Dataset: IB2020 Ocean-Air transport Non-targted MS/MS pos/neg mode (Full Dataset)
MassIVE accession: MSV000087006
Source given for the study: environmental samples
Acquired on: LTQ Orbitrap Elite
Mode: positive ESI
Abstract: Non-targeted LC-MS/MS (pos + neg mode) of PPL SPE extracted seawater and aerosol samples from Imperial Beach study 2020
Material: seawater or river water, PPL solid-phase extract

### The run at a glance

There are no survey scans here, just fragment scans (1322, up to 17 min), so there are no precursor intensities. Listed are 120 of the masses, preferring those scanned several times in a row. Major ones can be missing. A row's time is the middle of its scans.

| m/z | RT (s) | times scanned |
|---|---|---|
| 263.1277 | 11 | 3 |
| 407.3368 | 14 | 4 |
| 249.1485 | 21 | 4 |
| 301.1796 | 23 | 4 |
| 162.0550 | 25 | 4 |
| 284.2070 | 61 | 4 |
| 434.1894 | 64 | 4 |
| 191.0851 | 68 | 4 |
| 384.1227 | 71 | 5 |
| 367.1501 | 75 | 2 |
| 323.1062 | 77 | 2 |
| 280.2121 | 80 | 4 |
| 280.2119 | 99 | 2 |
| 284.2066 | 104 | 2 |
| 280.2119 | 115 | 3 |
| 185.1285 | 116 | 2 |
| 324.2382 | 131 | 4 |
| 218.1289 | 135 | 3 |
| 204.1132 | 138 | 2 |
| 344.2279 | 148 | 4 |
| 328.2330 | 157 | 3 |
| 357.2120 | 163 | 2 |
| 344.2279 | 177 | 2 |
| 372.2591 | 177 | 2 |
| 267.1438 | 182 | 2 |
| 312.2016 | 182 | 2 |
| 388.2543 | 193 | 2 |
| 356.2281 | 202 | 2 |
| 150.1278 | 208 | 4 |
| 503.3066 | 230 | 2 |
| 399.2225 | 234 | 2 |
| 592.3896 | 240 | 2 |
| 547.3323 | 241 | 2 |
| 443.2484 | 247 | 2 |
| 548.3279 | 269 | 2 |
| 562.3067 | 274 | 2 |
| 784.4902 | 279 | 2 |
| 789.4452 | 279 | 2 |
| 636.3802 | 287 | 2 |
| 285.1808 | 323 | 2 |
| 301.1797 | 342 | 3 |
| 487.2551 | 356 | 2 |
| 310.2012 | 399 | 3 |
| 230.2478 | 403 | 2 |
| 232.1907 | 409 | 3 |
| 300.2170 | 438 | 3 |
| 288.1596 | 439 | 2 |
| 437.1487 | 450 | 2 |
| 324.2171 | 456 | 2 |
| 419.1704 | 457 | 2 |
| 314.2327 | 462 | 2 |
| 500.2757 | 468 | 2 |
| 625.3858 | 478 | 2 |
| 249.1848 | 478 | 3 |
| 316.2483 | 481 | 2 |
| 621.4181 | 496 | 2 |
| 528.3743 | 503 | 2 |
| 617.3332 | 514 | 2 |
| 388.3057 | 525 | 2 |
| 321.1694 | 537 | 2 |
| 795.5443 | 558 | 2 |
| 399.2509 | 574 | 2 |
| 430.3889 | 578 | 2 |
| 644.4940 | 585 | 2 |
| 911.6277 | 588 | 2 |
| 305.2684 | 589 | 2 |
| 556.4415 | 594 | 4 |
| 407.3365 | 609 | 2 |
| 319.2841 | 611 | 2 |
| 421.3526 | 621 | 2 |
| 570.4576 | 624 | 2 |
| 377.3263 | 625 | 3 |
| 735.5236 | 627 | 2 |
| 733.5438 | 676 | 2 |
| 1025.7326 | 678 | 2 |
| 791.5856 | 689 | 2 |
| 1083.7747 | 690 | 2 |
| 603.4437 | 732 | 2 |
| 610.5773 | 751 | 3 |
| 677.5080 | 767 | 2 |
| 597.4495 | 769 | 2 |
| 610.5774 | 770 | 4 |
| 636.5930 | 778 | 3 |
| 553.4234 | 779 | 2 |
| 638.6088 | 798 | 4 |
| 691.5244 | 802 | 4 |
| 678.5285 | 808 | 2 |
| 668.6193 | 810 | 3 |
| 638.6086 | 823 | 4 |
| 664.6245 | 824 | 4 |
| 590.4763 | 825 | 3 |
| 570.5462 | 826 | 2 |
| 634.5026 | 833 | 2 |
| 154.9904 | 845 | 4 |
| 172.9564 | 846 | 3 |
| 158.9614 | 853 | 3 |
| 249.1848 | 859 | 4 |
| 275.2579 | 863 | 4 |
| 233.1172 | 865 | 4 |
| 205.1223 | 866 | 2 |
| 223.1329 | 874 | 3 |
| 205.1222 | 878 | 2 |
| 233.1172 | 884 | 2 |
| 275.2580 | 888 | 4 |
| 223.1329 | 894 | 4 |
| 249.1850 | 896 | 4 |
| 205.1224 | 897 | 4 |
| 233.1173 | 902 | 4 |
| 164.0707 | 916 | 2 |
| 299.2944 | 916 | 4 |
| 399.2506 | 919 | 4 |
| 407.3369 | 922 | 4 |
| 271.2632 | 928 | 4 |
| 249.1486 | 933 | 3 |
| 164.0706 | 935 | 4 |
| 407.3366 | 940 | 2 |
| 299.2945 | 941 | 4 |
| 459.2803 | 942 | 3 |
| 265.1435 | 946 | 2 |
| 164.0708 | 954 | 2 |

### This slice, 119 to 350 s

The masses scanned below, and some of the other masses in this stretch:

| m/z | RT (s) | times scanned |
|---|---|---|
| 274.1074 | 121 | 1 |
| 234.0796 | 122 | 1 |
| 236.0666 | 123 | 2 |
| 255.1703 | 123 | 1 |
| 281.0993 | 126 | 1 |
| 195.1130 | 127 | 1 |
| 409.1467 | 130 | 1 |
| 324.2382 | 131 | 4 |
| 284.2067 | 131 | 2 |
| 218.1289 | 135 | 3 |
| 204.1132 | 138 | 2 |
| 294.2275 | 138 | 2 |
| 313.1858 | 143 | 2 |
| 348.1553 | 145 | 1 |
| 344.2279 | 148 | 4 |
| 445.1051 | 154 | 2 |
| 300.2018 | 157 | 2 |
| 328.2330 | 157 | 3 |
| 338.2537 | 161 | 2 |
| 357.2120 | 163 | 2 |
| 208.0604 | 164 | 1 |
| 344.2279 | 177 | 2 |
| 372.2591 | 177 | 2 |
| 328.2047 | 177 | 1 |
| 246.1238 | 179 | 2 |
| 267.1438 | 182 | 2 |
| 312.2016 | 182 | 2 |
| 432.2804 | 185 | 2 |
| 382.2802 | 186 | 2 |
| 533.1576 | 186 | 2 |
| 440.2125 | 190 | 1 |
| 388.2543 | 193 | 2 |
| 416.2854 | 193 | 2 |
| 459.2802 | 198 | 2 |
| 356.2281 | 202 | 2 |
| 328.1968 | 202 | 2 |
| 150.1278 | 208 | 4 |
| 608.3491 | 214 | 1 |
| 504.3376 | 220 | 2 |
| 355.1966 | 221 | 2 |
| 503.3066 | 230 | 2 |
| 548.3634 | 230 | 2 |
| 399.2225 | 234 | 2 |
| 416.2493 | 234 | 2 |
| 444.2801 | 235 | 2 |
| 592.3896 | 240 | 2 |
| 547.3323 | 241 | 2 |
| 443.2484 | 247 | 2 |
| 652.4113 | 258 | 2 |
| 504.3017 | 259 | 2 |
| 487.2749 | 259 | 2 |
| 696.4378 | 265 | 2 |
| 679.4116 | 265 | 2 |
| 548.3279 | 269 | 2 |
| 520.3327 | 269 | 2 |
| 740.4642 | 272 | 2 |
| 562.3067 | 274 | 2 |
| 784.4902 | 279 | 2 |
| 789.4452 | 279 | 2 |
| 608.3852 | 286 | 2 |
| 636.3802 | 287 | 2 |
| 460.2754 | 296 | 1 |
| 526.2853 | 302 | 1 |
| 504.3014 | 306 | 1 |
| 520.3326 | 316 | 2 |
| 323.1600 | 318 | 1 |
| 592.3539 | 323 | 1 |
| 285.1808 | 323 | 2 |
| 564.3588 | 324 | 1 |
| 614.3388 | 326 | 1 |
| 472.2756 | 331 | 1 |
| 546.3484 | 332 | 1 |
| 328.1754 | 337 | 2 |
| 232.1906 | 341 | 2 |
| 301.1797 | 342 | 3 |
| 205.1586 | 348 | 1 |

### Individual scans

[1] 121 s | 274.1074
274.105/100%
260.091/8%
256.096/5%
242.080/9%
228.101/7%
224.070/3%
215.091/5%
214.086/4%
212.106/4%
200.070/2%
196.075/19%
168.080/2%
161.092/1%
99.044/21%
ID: Composition C15H16NO4+; not identified further.
Assigned peaks: 99.044 C5H7O2+ loss of C10H9NO2 | 168.080 C12H10N+ loss of C3H6O4 | 196.075 C13H10NO+ loss of C2H6O3 | 200.070 C12H10NO2+ loss of C3H6O2 | 212.106 C14H14NO+ loss of CH2O3 | 214.086 C13H12NO2+ loss of C2H4O2 | 224.070 C14H10NO2+ | 228.101 C14H14NO2+ loss of CH2O2 | 242.080 C14H12NO3+ loss of CH4O | 256.096 C15H14NO3+ loss of H2O | 260.091 C14H14NO4+ loss of CH2 | 274.105 precursor

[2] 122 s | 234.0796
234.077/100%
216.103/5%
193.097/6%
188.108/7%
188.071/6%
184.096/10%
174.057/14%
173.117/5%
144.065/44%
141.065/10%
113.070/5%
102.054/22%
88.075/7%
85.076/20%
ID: Tentative composition C9H16NO4S+. This scan alone may not settle the call.
Assigned peaks: 88.075 C4H10NO+ loss of C5H6O3S | 102.054 C4H8NO2+ loss of C5H8O2S | 144.065 C6H10NO3+ loss of C3H6OS | 174.057 C7H12NO2S+ loss of C2H4O2 | 184.096 C9H14NO3+ loss of H2OS | 234.077 precursor

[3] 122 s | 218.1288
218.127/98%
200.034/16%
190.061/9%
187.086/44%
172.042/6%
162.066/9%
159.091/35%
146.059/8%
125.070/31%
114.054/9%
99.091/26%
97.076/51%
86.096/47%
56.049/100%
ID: Likely Noramidopyrine, CNc1c(C)n(C)n(-c2ccccc2)c1=O (C12H15N3O, [M+H]+). Class: Azoles.
Structure candidates for C12H15N3O [M+H]+, most likely first: 78% Noramidopyrine, CNc1c(C)n(C)n(-c2ccccc2)c1=O | 22% other
Assigned peaks: 56.049 C3H6N+ loss of C9H10N2O | 86.096 C5H12N+ loss of C7H4N2O | 97.076 C5H9N2+ loss of C7H7NO | 99.091 C5H11N2+ loss of C7H5NO | 125.070 C6H9N2O+ loss of C6H7N | 146.059 C9H8NO+ loss of C3H8N2 | 159.091 C10H11N2+ loss of C2H5NO | 162.066 C8H8N3O+ loss of C4H8 | 187.086 C11H11N2O+ loss of CH5N | 218.127 precursor

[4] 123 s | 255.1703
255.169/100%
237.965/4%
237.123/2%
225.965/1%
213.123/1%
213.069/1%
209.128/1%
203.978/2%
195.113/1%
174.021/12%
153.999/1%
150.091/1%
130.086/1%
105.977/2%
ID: Tentative composition C13H23N2O3+. This ion alone may not settle the call.

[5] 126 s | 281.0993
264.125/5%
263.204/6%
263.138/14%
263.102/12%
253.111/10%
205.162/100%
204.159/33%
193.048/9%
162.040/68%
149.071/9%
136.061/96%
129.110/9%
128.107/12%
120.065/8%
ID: C10H13N6O4+; most likely C10H12N6O4 as [M+H]+. No structure assigned.

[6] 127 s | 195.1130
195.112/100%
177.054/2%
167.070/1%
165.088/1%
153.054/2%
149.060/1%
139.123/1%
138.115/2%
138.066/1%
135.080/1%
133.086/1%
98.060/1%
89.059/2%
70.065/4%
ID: Tentative composition C10H15N2O2+.
Structure candidates for C10H14N2O2 [M+H]+, most likely first: 17% O=C1C2CCCN2C(=O)C2CCCN12 | 83% other
Assigned peaks: 70.065 C4H8N+ loss of C6H7NO2 | 98.060 C5H8NO+ loss of C5H7NO | 135.080 C9H11O+ loss of CH4N2O | 139.123 C8H15N2+ loss of C2O2 | 149.060 C9H9O2+ loss of CH6N2 | 195.112 precursor

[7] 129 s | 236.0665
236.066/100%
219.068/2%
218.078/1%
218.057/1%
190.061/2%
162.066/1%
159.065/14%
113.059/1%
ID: Tentative composition C10H10N3O4+. The call may need more than this one scan.

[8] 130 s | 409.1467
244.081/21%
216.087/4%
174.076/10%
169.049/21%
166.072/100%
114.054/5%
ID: Ranked ion formulas (unconfirmed): C16H21N6O7+, score 0.66. Top candidate: [M+H]+ of C16H20N6O7. Assuming C16H21N6O7+: fragments: 216.087 C10H10N5O+, 174.076 C7H12NO4+, 169.049 C8H9O4+, 166.072 C6H8N5O+, 114.054 C5H8NO2+. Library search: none.

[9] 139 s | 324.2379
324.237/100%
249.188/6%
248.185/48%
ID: C15H34NO6+; most likely C15H33NO6 as [M+H]+. No structure assigned. Class: Organonitrogen compounds.
Structure candidates for C15H33NO6 [M+H]+, most likely first: 28% CC(O)COCCN(CCOCC(C)O)CCOCC(C)O | 19% Tris(2-(2-methoxyethoxy)ethyl)amine, COCCOCCN(CCOCCOC)CCOCCOC | 11% OCCCOCCN(CCOCCCO)CCOCCCO | 9% CC(CO)OCCN(CCOC(C)CO)CCOC(C)CO | 33% other
Assigned peaks: 248.185 C12H26NO4+ loss of C3H8O2 | 324.237 precursor

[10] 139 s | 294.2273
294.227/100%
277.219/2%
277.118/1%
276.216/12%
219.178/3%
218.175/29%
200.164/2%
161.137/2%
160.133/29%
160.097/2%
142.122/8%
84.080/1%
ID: C14H32NO5+; most likely C14H31NO5 as [M+H]+. No structure assigned.
Assigned peaks: 84.080 C5H10N+ | 142.122 C8H16NO+ | 160.097 C7H14NO3+ | 160.133 C8H18NO2+ loss of C6H14O3 | 200.164 C11H22NO2+ | 218.175 C11H24NO3+ loss of C3H8O2 | 276.216 C14H30NO4+ loss of H2O | 294.227 precursor

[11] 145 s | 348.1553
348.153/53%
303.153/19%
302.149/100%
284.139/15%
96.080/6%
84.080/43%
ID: C17H22N3O5+; most likely C17H21N3O5 as [M+H]+. No structure assigned.
Assigned peaks: 84.080 C5H10N+ | 96.080 C6H10N+ | 284.139 C16H18N3O2+ loss of CH2O2 + H2O | 302.149 C16H20N3O3+ loss of CH2O2 | 348.153 precursor

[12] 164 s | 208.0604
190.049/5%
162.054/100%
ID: Composition C10H10NO4+; not identified further.
Structure candidates for C10H9NO4 [M+H]+, most likely first: 14% 6,8-dihydroxy-3,4-dihydroisoquinoline-3-carboxylic acid, O=C(O)C1Cc2cc(O)cc(O)c2C=N1 | 10% JS-1, O=C(O)C1Cc2cc(O)c(O)cc2C=N1 | 4% 2-methyl-5,6-dioxo-1,3-dihydroindole-2-carboxylic acid, CC1(C(=O)O)CC2=CC(=O)C(=O)C=C2N1 | 72% other
Assigned peaks: 162.054 C9H8NO2+ loss of CH2O2 | 190.049 C10H8NO3+ loss of H2O

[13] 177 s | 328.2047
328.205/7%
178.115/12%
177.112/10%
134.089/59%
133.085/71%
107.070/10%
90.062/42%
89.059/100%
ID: C14H30O8, seen as [M+H]+; assigned to heptaethylene glycol, OCCOCCOCCOCCOCCOCCOCCO. The selected precursor is its M+1 isotope peak.

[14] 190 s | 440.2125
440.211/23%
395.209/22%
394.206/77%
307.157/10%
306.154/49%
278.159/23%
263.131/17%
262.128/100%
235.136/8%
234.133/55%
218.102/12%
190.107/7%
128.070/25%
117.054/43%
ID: C18H34NO11+; most likely C18H33NO11 as [M+H]+. No structure assigned. Class: Carboxylic acids and derivatives.
Assigned peaks: 117.054 C5H9O3+ | 128.070 C6H10NO2+ | 190.107 C8H16NO4+ | 218.102 C9H16NO5+ | 234.133 C10H20NO5+ | 262.128 C11H20NO6+ loss of C7H14O5 | 278.159 C12H24NO6+ loss of C6H10O5 | 306.154 C13H24NO7+ loss of C5H10O4 | 394.206 C17H32NO9+ loss of CH2O2 | 440.211 precursor

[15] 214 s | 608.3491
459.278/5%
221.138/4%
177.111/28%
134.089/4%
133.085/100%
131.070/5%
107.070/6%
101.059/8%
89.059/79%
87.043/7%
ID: C25H54NO15+; most likely C25H50O15 as [M+NH4]+. No structure assigned.
Structure candidates for C25H50O15 [M+NH4]+, most likely first: 13% OCCOCCOCCOCCOCCOCCOCCOCCOCCOCCOC1OCC(O)C(O)C1O (in silico) | 6% OCCOCCOCCOCCOCCOCCOCCOCCOCCOCCOC1OC(CO)C(O)C1O (in silico) | 4% O=C(O)OCCOCCOCCOCCOCCOCCOCCOCCOCCOCCOCCOCCO | 77% other
Assigned peaks: 87.043 C4H7O2+ | 89.059 C4H9O2+ | 101.059 C5H9O2+ | 107.070 C4H11O3+ | 131.070 C6H11O3+ | 133.085 C6H13O3+ | 177.111 C8H17O4+ | 459.278 C20H43O11+ loss of C5H11NO4

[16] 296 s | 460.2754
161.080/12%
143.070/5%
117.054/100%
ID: C19H42NO11+; most likely C19H38O11 as [M+NH4]+. No structure assigned. Class: Carboxylic acids and derivatives.
Structure candidates for C19H38O11 [M+NH4]+, most likely first: 17% COC(=O)COCCOCCOCCOCCOCCOCCOCCOCCO | 6% O=C(O)CCOCCOCCOCCOCCOCCOCCOCCOCCO | 77% other
Assigned peaks: 117.054 C5H9O3+ | 143.070 C7H11O3+ | 161.080 C7H13O4+

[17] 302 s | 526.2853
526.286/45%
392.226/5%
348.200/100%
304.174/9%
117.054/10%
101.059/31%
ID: Tentative composition C21H45NNaO12+. This ion alone may not settle the call.

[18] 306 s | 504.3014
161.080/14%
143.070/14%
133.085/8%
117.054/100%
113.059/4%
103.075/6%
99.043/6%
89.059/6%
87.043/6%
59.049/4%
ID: C21H46NO12+; most likely C21H42O12 as [M+NH4]+. No structure assigned.
Structure candidates for C21H42O12 [M+NH4]+, most likely first: 21% COC(=O)COCCOCCOCCOCCOCCOCCOCCOCCOCCO | 15% O=C(O)CCOCCOCCOCCOCCOCCOCCOCCOCCOCCO | 64% other
Assigned peaks: 59.049 C3H7O+ | 87.043 C4H7O2+ | 89.059 C4H9O2+ | 99.043 C5H7O2+ | 103.075 C5H11O2+ | 113.059 C6H9O2+ | 117.054 C5H9O3+ | 133.085 C6H13O3+ | 143.070 C7H11O3+ | 161.080 C7H13O4+

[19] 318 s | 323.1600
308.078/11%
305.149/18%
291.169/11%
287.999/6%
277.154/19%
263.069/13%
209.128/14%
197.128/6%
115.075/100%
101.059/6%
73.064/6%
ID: Tentative composition C16H23N2O5+.
Assigned peaks: 73.064 C4H9O+ | 101.059 C5H9O2+ | 115.075 C6H11O2+ | 197.128 C10H17N2O2+ loss of C6H6O3 | 209.128 C11H17N2O2+ loss of C5H6O3 | 277.154 C15H21N2O3+ loss of CH2O2 | 305.149 C16H21N2O4+ loss of H2O

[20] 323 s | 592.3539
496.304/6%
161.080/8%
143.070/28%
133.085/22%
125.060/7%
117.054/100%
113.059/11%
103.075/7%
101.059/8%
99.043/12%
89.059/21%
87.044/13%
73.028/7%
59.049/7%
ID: C25H54NO14+; most likely C25H50O14 as [M+NH4]+. No structure assigned.
Structure candidates for C25H50O14 [M+NH4]+, most likely first: 47% COC(=O)COCCOCCOCCOCCOCCOCCOCCOCCOCCOCCOCCO | 22% O=C(O)CCOCCOCCOCCOCCOCCOCCOCCOCCOCCOCCOCCO | 31% other
Assigned peaks: 59.049 C3H7O+ | 73.028 C3H5O2+ | 87.044 C4H7O2+ | 89.059 C4H9O2+ | 99.043 C5H7O2+ | 101.059 C5H9O2+ | 103.075 C5H11O2+ | 113.059 C6H9O2+ | 117.054 C5H9O3+ | 125.060 C7H9O2+ | 133.085 C6H13O3+ | 143.070 C7H11O3+ | 161.080 C7H13O4+

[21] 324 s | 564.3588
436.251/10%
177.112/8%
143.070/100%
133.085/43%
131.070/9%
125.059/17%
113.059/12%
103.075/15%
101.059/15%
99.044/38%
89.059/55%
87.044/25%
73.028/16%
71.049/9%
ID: C24H54NO13+; most likely C24H50O13 as [M+NH4]+. No structure assigned. Class: Organooxygen compounds.
Structure candidates for C24H50O13 [M+NH4]+, most likely first: 20% dodecaethylene glycol, OCCOCCOCCOCCOCCOCCOCCOCCOCCOCCOCCOCCO | 80% other
Assigned peaks: 71.049 C4H7O+ | 73.028 C3H5O2+ | 87.044 C4H7O2+ | 89.059 C4H9O2+ | 99.044 C5H7O2+ | 101.059 C5H9O2+ | 103.075 C5H11O2+ | 113.059 C6H9O2+ | 125.059 C7H9O2+ | 131.070 C6H11O3+ | 133.085 C6H13O3+ | 143.070 C7H11O3+ | 177.112 C8H17O4+

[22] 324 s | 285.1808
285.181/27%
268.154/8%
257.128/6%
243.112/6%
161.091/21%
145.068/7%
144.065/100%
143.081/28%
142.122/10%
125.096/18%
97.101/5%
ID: C14H25N2O4+; most likely C14H24N2O4 as [M+H]+. No structure assigned.
Structure candidates for C14H24N2O4 [M+H]+, most likely first: 15% CCCCCC=CC(=O)NC(CCC(N)=O)C(=O)OC (in silico) | 4% CCCCCC=CC(=O)NC(CCCC(N)=O)C(=O)O (in silico) | 81% other
Assigned peaks: 97.101 C7H13+ loss of C7H12N2O4 | 125.096 C8H13O+ loss of C6H12N2O3 | 142.122 C8H16NO+ loss of C6H9NO3 | 143.081 C6H11N2O2+ loss of C8H14O2 | 144.065 C6H10NO3+ loss of C8H15NO | 161.091 C6H13N2O3+ loss of C8H12O | 285.181 precursor

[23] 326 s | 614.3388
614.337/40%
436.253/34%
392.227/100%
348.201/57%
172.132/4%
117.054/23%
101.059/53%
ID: Ranked ion formulas (unconfirmed): C27H52NO14+, score 0.82. Assuming C27H52NO14+: assigned product ions: 436.253 C20H38NO9+, 392.227 C18H34NO8+, 348.201 C16H30NO7+, 172.132 C9H18NO2+, 117.054 C5H9O3+, 101.059 C5H9O2+. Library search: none.

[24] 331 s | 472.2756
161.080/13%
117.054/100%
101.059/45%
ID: C20H42NO11+; most likely C20H38O11 as [M+NH4]+. No structure assigned.
Structure candidates for C20H38O11 [M+NH4]+, most likely first: 9% CCOC(=O)CCOCCOCCOCCOCCOCCOCCOCC(=O)OC | 5% COC(=O)COCCOCCOCCOCCOCCOCCOCCOCC(C)=O (in silico) | 3% COC(=O)CCCOCCOCCOCCOCCOCCOCCOCC(=O)OC (in silico) | 83% other
Assigned peaks: 101.059 C5H9O2+ | 117.054 C5H9O3+ | 161.080 C7H13O4+

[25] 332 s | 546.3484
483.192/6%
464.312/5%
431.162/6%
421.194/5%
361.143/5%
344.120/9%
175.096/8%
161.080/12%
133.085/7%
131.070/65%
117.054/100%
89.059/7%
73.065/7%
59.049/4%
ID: C24H52NO12+; most likely C24H48O12 as [M+NH4]+. No structure assigned.
Structure candidates for C24H48O12 [M+NH4]+, most likely first: 10% COC(=O)COCCOCCOCCOCCOCCOCCOCCOCCOCCOC(C)C | 8% CCOCCOCCOCCOCCOCCOCCOCCOCCOCCOCCC(=O)OC | 7% CCOC(=O)CCOCCOCCOCCOCCOCCOCCOCCOCCOCCOC | 75% other
Assigned peaks: 59.049 C3H7O+ | 73.065 C4H9O+ | 89.059 C4H9O2+ | 117.054 C5H9O3+ | 131.070 C6H11O3+ | 133.085 C6H13O3+ | 161.080 C7H13O4+ | 175.096 C8H15O4+

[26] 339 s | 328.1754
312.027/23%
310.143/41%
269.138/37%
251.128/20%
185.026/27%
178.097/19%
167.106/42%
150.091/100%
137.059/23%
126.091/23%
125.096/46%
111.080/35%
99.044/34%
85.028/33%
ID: Composition C16H26NO6+; not identified further.
Assigned peaks: 85.028 C4H5O2+ | 99.044 C5H7O2+ | 111.080 C7H11O+ | 125.096 C8H13O+ | 126.091 C7H12NO+ | 137.059 C8H9O2+ loss of C8H17NO4 | 150.091 C9H12NO+ loss of C7H14O5 | 167.106 C10H15O2+ loss of C6H11NO4 | 178.097 C11H14O2+• | 251.128 C14H19O4+ loss of C2H7NO2 | 269.138 C14H21O5+ loss of C2H5NO

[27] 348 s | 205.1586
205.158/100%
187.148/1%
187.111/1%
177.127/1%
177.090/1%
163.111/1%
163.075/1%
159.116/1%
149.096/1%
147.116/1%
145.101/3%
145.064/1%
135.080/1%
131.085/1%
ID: Composition C14H21O+; not identified further.
Assigned peaks: 131.085 C10H11+ loss of C4H10O | 135.080 C9H11O+ loss of C5H10 | 145.101 C11H13+ loss of C3H8O | 147.116 C11H15+ loss of C3H6O | 149.096 C10H13O+ loss of C4H8 | 159.116 C12H15+ loss of C2H6O | 163.111 C11H15O+ loss of C3H6 | 177.127 C12H17O+ loss of C2H4 | 187.148 C14H19+ loss of H2O | 205.158 precursor

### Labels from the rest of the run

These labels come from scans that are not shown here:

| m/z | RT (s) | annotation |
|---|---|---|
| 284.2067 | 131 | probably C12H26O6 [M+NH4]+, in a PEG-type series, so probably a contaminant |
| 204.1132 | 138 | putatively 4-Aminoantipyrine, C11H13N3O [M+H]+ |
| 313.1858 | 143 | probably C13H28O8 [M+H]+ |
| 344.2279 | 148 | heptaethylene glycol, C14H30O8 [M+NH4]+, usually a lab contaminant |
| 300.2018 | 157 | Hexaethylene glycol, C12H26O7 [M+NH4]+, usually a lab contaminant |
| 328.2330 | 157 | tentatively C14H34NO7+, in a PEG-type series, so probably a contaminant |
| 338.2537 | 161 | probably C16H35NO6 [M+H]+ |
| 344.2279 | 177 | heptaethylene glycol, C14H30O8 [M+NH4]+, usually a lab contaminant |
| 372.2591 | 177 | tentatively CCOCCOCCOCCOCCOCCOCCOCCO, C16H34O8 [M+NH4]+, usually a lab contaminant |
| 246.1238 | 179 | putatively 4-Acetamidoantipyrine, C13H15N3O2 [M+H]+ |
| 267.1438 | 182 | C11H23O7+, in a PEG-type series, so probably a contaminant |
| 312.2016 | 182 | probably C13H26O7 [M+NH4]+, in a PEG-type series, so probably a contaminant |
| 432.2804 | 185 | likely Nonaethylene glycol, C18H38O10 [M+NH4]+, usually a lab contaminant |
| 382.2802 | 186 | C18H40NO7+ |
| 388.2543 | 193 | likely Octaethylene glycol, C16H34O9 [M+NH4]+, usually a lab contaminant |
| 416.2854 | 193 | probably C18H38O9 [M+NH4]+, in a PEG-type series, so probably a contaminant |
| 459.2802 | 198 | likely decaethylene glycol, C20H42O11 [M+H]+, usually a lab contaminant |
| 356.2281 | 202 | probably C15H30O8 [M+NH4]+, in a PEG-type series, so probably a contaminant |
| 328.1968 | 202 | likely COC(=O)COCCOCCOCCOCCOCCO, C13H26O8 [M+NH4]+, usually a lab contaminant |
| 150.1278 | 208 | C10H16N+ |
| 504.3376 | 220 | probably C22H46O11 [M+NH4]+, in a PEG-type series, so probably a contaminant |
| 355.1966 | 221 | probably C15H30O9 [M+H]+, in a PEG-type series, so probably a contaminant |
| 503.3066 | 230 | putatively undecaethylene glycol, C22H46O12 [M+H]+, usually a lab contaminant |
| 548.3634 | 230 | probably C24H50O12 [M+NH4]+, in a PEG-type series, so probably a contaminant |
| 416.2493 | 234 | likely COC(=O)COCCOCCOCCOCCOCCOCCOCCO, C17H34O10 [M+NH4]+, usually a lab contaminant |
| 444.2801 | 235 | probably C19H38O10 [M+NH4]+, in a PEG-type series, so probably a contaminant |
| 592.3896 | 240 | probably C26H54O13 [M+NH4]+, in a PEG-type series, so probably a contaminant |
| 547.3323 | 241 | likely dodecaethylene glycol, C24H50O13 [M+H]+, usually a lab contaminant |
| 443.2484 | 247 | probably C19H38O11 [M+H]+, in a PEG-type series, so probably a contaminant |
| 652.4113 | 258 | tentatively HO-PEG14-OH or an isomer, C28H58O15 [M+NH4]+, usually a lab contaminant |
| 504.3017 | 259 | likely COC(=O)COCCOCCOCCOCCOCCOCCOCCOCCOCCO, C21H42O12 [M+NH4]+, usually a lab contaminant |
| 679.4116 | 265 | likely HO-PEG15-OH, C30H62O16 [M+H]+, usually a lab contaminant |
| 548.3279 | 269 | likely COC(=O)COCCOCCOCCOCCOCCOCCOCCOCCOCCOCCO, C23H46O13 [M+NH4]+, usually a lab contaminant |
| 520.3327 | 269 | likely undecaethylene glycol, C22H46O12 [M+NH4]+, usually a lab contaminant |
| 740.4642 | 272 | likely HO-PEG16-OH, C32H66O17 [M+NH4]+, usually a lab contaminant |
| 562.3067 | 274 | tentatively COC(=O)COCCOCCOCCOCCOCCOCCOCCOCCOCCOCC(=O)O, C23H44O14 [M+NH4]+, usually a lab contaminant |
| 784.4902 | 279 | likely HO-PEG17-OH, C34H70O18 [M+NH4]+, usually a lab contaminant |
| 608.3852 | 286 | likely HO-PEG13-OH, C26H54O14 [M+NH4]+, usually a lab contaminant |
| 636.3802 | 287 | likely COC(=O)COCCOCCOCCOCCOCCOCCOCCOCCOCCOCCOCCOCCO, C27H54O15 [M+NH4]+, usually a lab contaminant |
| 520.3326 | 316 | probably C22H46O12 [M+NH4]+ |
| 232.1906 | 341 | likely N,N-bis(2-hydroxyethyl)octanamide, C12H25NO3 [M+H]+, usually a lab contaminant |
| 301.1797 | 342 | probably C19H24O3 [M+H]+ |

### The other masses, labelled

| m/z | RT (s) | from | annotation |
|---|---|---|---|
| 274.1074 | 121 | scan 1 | C15H16NO4+ |
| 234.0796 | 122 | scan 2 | tentatively C9H16NO4S+ |
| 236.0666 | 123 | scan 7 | tentatively C10H10N3O4+ |
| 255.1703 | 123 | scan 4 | tentatively C13H23N2O3+ |
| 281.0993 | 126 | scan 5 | probably C10H12N6O4 [M+H]+ |
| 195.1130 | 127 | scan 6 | tentatively C10H15N2O2+ |
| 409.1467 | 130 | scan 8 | unknown |
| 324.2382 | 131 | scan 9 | probably C15H33NO6 [M+H]+ |
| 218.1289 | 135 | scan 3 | likely Noramidopyrine, C12H15N3O [M+H]+ |
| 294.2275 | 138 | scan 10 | probably C14H31NO5 [M+H]+ |
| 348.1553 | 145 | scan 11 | probably C17H21N3O5 [M+H]+ |
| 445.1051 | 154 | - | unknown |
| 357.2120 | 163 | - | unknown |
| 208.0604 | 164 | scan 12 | C10H10NO4+ |
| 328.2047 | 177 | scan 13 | perhaps an isotope peak of C14H31O8+ |
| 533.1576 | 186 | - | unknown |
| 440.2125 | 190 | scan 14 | probably C18H33NO11 [M+H]+ |
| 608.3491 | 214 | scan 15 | probably C25H50O15 [M+NH4]+ |
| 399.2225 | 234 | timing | probably [M+H]+ of the molecule that gives 416.2493 (likely COC(=O)COCCOCCOCCOCCOCCOCCOCCO), usually a lab contaminant |
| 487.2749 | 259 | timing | probably [M+H]+ of the molecule that gives 504.3017 (likely COC(=O)COCCOCCOCCOCCOCCOCCOCCOCCOCCO), usually a lab contaminant |
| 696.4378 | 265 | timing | probably [M+NH4]+ of the molecule that gives 679.4116 (likely HO-PEG15-OH), usually a lab contaminant |
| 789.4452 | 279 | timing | probably [M+Na]+ of the molecule that gives 784.4902 (likely HO-PEG17-OH), usually a lab contaminant |
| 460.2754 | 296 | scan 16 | probably C19H38O11 [M+NH4]+ |
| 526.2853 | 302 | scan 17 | tentatively C21H45NNaO12+ |
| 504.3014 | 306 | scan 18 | probably C21H42O12 [M+NH4]+ |
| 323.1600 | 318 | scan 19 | tentatively C16H23N2O5+ |
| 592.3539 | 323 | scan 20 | probably C25H50O14 [M+NH4]+ |
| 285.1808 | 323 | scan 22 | probably C14H24N2O4 [M+H]+ |
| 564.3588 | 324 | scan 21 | probably C24H50O13 [M+NH4]+ |
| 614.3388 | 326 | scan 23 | unknown |
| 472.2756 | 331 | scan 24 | probably C20H38O11 [M+NH4]+ |
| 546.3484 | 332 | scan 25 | probably C24H48O12 [M+NH4]+ |
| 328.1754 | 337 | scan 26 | C16H26NO6+ |
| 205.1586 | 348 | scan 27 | C14H21O+ |

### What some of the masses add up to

- At 234 s, 2 masses probably come from one molecule, likely COC(=O)COCCOCCOCCOCCOCCOCCOCCO (C17H34O10), usually a lab contaminant: 416.2493 [M+NH4]+ and 399.2225 [M+H]+.
- At 259 s, 2 masses probably come from one molecule, likely COC(=O)COCCOCCOCCOCCOCCOCCOCCOCCOCCO (C21H42O12), usually a lab contaminant: 504.3017 [M+NH4]+ and 487.2749 [M+H]+.
- At 265 s, 2 masses probably come from one molecule, likely HO-PEG15-OH (C30H62O16), usually a lab contaminant: 679.4116 [M+H]+ and 696.4378 [M+NH4]+.
- At 279 s, 2 masses probably come from one molecule, likely HO-PEG17-OH (C34H70O18), usually a lab contaminant: 784.4902 [M+NH4]+ and 789.4452 [M+Na]+.